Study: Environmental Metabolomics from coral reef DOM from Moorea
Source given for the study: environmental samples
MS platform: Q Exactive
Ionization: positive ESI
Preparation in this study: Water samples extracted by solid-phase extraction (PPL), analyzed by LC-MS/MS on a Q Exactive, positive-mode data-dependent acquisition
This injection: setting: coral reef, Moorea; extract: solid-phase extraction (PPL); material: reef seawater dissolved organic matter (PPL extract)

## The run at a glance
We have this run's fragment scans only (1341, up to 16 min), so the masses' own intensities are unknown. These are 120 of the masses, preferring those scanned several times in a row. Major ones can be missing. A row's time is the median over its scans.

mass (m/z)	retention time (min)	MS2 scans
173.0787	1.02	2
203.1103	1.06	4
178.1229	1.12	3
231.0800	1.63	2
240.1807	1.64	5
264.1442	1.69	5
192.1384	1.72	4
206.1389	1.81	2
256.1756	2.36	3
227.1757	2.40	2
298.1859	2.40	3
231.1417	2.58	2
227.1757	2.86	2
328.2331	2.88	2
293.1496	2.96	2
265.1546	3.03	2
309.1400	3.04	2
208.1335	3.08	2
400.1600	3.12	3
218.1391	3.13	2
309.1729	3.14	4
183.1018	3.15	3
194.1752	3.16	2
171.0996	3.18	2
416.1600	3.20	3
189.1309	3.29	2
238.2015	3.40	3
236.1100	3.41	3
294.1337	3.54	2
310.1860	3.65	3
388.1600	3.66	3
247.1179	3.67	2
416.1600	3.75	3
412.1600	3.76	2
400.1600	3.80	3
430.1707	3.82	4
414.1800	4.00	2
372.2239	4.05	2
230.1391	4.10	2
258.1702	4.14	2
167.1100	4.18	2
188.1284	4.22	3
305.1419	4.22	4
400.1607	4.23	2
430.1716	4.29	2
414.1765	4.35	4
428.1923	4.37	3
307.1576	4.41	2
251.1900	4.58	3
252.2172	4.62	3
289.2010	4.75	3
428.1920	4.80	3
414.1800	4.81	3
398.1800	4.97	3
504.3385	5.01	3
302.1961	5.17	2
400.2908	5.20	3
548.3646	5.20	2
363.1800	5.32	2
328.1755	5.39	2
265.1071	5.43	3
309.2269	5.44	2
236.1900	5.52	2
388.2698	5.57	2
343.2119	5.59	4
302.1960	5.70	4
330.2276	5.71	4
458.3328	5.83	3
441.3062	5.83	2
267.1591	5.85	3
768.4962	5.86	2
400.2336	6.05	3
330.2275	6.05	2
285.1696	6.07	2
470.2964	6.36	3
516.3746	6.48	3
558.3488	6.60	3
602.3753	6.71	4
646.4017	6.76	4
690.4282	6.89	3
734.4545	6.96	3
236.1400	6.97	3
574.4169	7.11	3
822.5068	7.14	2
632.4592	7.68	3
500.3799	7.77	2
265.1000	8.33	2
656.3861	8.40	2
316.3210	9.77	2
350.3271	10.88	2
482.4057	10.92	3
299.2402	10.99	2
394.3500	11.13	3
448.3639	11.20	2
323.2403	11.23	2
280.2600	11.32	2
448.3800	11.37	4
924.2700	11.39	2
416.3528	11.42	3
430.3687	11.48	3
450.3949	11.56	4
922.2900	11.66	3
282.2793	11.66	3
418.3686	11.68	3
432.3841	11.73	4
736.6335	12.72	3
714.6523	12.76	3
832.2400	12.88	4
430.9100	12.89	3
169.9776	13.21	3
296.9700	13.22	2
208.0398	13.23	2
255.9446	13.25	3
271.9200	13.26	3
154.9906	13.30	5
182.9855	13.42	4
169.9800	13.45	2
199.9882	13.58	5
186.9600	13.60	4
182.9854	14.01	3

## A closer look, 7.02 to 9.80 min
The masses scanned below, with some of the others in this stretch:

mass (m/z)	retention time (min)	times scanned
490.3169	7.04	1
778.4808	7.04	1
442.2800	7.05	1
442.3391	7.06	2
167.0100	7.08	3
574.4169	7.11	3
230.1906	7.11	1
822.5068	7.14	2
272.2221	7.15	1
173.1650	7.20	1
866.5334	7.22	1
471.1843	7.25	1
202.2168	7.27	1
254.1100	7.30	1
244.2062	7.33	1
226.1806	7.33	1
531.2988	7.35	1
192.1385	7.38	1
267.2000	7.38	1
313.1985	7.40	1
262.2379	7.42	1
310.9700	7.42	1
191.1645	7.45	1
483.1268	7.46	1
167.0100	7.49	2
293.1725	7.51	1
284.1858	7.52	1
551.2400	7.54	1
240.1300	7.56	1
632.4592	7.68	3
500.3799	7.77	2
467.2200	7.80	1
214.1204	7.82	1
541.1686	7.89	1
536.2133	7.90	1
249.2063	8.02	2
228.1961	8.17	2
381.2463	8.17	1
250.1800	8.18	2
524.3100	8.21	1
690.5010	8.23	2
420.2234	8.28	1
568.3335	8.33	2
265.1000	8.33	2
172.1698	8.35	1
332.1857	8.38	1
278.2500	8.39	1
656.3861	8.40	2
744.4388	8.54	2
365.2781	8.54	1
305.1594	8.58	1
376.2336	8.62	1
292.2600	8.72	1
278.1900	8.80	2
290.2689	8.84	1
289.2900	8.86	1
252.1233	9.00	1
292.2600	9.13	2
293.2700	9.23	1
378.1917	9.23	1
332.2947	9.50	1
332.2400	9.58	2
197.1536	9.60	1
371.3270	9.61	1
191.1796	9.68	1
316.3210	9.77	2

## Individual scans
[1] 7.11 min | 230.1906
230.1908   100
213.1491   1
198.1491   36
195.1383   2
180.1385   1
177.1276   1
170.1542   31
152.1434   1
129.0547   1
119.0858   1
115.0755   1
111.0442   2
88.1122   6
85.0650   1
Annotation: No formula scored well. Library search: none.

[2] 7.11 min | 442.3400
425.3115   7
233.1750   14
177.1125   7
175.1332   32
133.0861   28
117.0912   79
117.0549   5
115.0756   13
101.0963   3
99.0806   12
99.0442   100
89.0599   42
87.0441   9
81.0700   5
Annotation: [M+NH4]+ of C21H44O8; a weak lead is PPG (7), CC(O)COC(C)COC(C)COC(C)COC(C)COC(C)COC(C)CO or something close to it.
Peaks:
81.0700 C6H9+
87.0441 C4H7O2+
89.0599 C4H9O2+
99.0442 C5H7O2+
99.0806 C6H11O+
115.0756 C6H11O2+
117.0549 C5H9O3+
117.0912 C6H13O2+
133.0861 C6H13O3+
175.1332 C9H19O3+
177.1125 C8H17O4+
233.1750 C12H25O4+
425.3115 C21H45O8+ (NH3 lost)

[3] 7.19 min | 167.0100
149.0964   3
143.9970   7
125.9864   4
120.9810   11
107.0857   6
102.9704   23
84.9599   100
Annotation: Probably not a sample metabolite as such: calcium adduct ion, CaC3H8N2O2Na+.

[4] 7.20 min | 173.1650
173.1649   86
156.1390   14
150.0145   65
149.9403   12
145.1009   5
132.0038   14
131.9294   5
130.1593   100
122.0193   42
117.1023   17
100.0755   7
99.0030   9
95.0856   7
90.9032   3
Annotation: Tentatively 1,1-dibutylurea, CCCCN(CCCC)C(N)=O (C9H20N2O, [M+H]+).

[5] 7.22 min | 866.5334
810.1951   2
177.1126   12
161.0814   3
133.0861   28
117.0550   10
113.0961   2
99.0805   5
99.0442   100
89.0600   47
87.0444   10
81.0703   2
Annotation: Ion C39H80NO19+, likely [M+NH4]+ of C39H76O19; structure open.
Peaks:
87.0444 C4H7O2+
89.0600 C4H9O2+
99.0442 C5H7O2+
99.0805 C6H11O+
117.0550 C5H9O3+
133.0861 C6H13O3+
177.1126 C8H17O4+

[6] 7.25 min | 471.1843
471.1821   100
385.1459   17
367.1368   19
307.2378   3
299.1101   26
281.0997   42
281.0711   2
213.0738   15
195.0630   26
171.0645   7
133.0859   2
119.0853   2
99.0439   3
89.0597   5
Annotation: [M+Na]+ of C20H32O11, probably CC(O)CC(=O)OC(C)CC(=O)OC(C)CC(=O)OC(C)CC(=O)OC(C)CC(=O)O. Likely class: Carboxylic acids and derivatives.
Peaks:
89.0597 C4H9O2+
99.0439 C5H7O2+
119.0853 C9H11+
133.0859 C6H13O3+ (piece *C(C)OC(=O)CC(C)O)
171.0645 C8H11O4+
195.0630 C8H12NaO4+
213.0738 C8H14NaO5+
281.0997 C12H18NaO6+ (C8H14O5 lost)
299.1101 C12H20NaO7+ (C8H12O4 lost)
367.1368 C16H24NaO8+ (C4H8O3 lost)
471.1821 C20H32NaO11+ (precursor)
Candidates for C20H32O11 [M+Na]+, with the chance of each:
CC(O)CC(=O)OC(C)CC(=O)OC(C)CC(=O)OC(C)CC(=O)OC(C)CC(=O)O (0.77)
something else (0.23)

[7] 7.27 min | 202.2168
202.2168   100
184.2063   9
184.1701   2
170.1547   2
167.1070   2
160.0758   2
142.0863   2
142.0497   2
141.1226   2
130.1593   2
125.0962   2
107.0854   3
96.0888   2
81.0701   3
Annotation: Ion formula C12H28NO+; adduct and structure open.

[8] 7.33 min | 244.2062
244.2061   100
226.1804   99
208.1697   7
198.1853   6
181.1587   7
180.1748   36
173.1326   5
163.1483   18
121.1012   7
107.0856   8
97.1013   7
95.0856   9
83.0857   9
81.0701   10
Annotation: Fragments with one fitting formula: 173.1326 C13H17+, 163.1483 C12H19+, 121.1012 C9H13+, 107.0856 C8H11+, 97.1013 C7H13+, 95.0856 C7H11+, 83.0857 C6H11+, 81.0701 C6H9+. No formula scored well. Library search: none.

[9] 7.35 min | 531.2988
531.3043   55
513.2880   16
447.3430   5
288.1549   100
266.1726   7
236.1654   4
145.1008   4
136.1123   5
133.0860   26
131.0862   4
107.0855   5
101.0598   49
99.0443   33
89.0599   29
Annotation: Mass differences fit H2O to 513.2880. Fragments with one fitting formula: 133.0860 C6H13O3+, 101.0598 C5H9O2+, 99.0443 C5H7O2+, 89.0599 C4H9O2+. No formula scored well. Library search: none.

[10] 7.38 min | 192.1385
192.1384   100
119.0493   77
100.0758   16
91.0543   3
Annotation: Tentatively DEET, CCN(CC)C(=O)c1cccc(C)c1 (C12H17NO, [M+H]+). Likely class: Benzene and substituted derivatives.
Peaks:
91.0543 C7H7+ (C5H11NO lost)
100.0758 C5H10NO+ (C7H8 lost)
119.0493 C8H7O+ (C4H11N lost)
192.1384 C12H18NO+ (precursor)
Candidates for C12H17NO [M+H]+, with the chance of each:
DEET, CCN(CC)C(=O)c1cccc(C)c1 (0.53)
something else (0.47)

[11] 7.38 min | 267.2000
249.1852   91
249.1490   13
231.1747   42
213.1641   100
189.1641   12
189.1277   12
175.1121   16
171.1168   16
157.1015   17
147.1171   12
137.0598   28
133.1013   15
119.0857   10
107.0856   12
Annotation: No formula scored well. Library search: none.

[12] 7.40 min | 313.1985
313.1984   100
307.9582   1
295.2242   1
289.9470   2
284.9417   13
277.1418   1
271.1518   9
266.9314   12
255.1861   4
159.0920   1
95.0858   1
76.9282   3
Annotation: Ion formula C15H30NaO5+; adduct and structure open. This ion alone may not settle the call.

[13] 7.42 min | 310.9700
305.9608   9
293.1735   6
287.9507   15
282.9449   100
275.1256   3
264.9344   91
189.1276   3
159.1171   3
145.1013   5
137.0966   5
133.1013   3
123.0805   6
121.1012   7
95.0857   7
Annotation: Fragments with one fitting formula: 95.0857 C7H11+. No formula scored well. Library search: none.

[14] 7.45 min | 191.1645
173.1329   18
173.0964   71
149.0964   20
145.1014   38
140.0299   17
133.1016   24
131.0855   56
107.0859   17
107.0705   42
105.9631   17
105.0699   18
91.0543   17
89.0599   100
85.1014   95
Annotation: Ion C10H23O3+, likely [M+H]+ of C10H22O3; structure open.

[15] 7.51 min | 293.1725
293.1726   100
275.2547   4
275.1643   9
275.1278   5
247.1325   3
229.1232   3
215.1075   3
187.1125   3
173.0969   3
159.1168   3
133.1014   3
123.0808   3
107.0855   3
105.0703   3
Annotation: Best ion formula, uncertain: C15H26NaO4+. The call may need more than this one scan.
Peaks:
105.0703 C8H9+
107.0855 C8H11+ (C7H15NaO4 lost)
123.0808 C8H11O+ (C7H15NaO3 lost)
133.1014 C10H13+
159.1168 C12H15+
173.0969 C12H13O+
187.1125 C13H15O+
293.1726 C15H26NaO4+ (precursor)

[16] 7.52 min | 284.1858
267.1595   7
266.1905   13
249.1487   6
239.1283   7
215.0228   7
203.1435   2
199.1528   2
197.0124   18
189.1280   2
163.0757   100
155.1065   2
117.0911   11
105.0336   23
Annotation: Ion C15H26NO4+, likely [M+NH4]+ of C15H22O4; structure open.

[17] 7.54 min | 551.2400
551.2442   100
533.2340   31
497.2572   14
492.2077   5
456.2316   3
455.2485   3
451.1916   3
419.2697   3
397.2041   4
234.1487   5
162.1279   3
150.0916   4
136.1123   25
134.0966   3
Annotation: Fragments with one fitting formula: 162.1279 C11H16N+, 150.0916 C9H12NO+, 136.1123 C9H14N+, 134.0966 C9H12N+. No formula scored well. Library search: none.

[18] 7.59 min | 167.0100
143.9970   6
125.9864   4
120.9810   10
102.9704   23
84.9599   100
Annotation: Probably not a sample metabolite as such: calcium adduct ion, CaC3H8N2O2Na+.

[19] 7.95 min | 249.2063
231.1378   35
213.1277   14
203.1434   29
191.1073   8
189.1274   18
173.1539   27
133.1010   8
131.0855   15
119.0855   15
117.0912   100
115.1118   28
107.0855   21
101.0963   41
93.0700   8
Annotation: Ion C13H29O4+, likely [M+H]+ of C13H28O4; structure open. Likely class: Organooxygen compounds.
Peaks:
93.0700 C7H9+
101.0963 C6H13O+ (C7H16O3 lost)
107.0855 C8H11+
115.1118 C7H15O+ (C6H14O3 lost)
117.0912 C6H13O2+ (C7H16O2 lost)
119.0855 C9H11+
133.1010 C10H13+
173.1539 C10H21O2+ (C3H8O2 lost)

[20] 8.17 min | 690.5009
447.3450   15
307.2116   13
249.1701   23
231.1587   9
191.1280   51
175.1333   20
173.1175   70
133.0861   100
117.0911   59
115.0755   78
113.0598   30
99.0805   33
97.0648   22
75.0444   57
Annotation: Ion C33H72NO13+, likely [M+NH4]+ of C33H68O13; structure open.
Peaks:
75.0444 C3H7O2+
97.0648 C6H9O+
99.0805 C6H11O+
113.0598 C6H9O2+
115.0755 C6H11O2+
117.0911 C6H13O2+
133.0861 C6H13O3+
173.1175 C9H17O3+
175.1333 C9H19O3+
191.1280 C9H19O4+
231.1587 C12H23O4+
249.1701 C12H25O5+
307.2116 C15H31O6+

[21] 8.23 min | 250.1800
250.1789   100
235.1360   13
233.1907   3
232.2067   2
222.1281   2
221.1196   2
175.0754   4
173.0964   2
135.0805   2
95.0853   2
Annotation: Best ion formula, uncertain: C15H24NO2+. A better scan would help confirm this.

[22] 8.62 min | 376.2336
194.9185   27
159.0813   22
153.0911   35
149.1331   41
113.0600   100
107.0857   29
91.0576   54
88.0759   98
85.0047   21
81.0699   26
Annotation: Best ion formula, uncertain: C18H34NO7+. This ion alone may not settle the call.
Peaks:
81.0699 C6H9+
88.0759 C4H10NO+
107.0857 C8H11+
113.0600 C6H9O2+
149.1331 C11H17+
153.0911 C9H13O2+
159.0813 C11H11O+

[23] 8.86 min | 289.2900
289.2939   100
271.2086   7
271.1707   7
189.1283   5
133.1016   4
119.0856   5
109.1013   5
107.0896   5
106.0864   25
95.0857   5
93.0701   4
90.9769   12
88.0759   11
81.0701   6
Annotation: Fragments with one fitting formula: 133.1016 C10H13+, 119.0856 C9H11+, 109.1013 C8H13+, 95.0857 C7H11+, 93.0701 C7H9+, 88.0759 C4H10NO+, 81.0701 C6H9+. No formula scored well. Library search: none.

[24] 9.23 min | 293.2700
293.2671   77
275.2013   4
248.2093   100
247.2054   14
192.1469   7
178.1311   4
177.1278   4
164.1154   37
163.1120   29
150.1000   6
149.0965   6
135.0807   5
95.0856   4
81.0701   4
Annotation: No formula scored well. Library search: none.

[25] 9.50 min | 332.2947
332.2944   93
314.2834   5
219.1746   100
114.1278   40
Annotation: Ion formula C22H38NO+; adduct and structure open.
Peaks:
114.1278 C7H16N+
219.1746 C15H23O+ (C7H15N lost)
332.2944 C22H38NO+ (precursor)

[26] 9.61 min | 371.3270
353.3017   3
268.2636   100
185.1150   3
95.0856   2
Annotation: Ion formula C21H43N2O3+; adduct and structure open.
Peaks:
268.2636 C17H34NO+ (C4H9NO2 lost)

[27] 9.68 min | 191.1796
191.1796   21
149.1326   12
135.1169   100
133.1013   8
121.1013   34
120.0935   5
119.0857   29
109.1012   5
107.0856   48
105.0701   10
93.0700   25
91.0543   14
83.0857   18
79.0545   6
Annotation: Ion formula C14H23+; adduct and structure open.
Peaks:
79.0545 C6H7+ (C8H16 lost)
83.0857 C6H11+ (C8H12 lost)
91.0543 C7H7+ (C7H16 lost)
93.0700 C7H9+ (C7H14 lost)
105.0701 C8H9+ (C6H14 lost)
107.0856 C8H11+ (C6H12 lost)
109.1012 C8H13+ (C6H10 lost)
119.0857 C9H11+ (C5H12 lost)
121.1013 C9H13+ (C5H10 lost)
133.1013 C10H13+ (C4H10 lost)
135.1169 C10H15+ (C4H8 lost)
149.1326 C11H17+ (C3H6 lost)
191.1796 C14H23+ (precursor)

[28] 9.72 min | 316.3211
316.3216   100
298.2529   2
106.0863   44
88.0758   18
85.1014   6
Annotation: Ion formula C19H42NO2+; adduct and structure open.
Peaks:
85.1014 C6H13+
316.3216 C19H42NO2+ (precursor)

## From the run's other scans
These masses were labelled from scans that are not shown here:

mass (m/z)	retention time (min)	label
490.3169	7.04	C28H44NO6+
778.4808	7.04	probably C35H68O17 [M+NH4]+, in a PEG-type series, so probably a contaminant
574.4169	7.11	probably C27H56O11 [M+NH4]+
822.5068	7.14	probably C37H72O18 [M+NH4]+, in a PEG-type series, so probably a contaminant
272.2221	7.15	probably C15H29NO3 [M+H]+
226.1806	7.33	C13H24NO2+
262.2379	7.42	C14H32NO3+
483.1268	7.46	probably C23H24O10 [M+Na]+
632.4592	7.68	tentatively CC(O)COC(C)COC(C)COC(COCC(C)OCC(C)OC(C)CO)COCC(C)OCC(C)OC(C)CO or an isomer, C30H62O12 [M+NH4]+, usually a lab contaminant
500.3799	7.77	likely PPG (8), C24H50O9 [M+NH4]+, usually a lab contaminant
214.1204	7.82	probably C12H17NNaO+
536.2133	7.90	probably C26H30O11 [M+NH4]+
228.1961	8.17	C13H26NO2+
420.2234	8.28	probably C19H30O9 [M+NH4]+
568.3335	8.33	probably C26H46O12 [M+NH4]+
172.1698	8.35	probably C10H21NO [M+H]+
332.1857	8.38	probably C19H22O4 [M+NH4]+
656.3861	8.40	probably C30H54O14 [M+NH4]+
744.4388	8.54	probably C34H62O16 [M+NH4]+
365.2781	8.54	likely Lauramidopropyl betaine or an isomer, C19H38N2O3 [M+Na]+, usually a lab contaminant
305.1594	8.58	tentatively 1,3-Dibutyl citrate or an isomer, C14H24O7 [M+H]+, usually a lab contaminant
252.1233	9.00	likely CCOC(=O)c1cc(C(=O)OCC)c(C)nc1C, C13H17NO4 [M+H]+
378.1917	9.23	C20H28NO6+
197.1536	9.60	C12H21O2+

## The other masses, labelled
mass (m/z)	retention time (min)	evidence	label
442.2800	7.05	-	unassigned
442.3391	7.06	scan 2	tentatively PPG (7) or an isomer, C21H44O8 [M+NH4]+, usually a lab contaminant
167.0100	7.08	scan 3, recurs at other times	probably a calcium adduct ion (perhaps background, or a peak's tail)
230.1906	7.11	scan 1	unassigned
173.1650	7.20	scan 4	tentatively 1,1-dibutylurea, C9H20N2O [M+H]+
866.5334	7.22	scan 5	probably C39H76O19 [M+NH4]+, in a PEG-type series, so probably a contaminant
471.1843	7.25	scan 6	likely CC(O)CC(=O)OC(C)CC(=O)OC(C)CC(=O)OC(C)CC(=O)OC(C)CC(=O)O, C20H32O11 [M+Na]+
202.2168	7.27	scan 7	probably C12H28NO+
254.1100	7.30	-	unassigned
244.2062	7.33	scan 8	unassigned
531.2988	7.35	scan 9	unassigned
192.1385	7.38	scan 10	tentatively DEET, C12H17NO [M+H]+
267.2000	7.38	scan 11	unassigned
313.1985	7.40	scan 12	probably C15H30NaO5+
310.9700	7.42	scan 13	unassigned
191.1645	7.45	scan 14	probably C10H22O3 [M+H]+
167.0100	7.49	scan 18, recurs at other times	probably a calcium adduct ion (perhaps background, or a peak's tail)
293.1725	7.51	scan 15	tentatively C15H26NaO4+
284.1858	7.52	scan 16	probably C15H22O4 [M+NH4]+
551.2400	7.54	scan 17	unassigned
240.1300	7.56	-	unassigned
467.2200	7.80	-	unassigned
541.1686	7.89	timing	probably [M+Na]+ of the molecule that gives 536.2133 (C26H30O11)
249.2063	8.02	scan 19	probably C13H28O4 [M+H]+
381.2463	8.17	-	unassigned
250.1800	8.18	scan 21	tentatively C15H24NO2+
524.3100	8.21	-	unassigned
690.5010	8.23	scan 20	probably C33H68O13 [M+NH4]+
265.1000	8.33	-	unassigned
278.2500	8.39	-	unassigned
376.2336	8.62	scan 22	tentatively C18H34NO7+
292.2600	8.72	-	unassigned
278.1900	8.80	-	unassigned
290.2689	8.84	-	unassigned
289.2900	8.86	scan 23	unassigned
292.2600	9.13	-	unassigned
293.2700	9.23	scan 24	unassigned
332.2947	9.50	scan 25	C22H38NO+
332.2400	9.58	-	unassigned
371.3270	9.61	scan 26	C21H43N2O3+
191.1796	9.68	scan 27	C14H23+
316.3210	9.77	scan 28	C19H42NO2+

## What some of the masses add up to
- At 7.90 min, 2 masses probably come from one molecule, C26H30O11: 536.2133 [M+NH4]+ and 541.1686 [M+Na]+.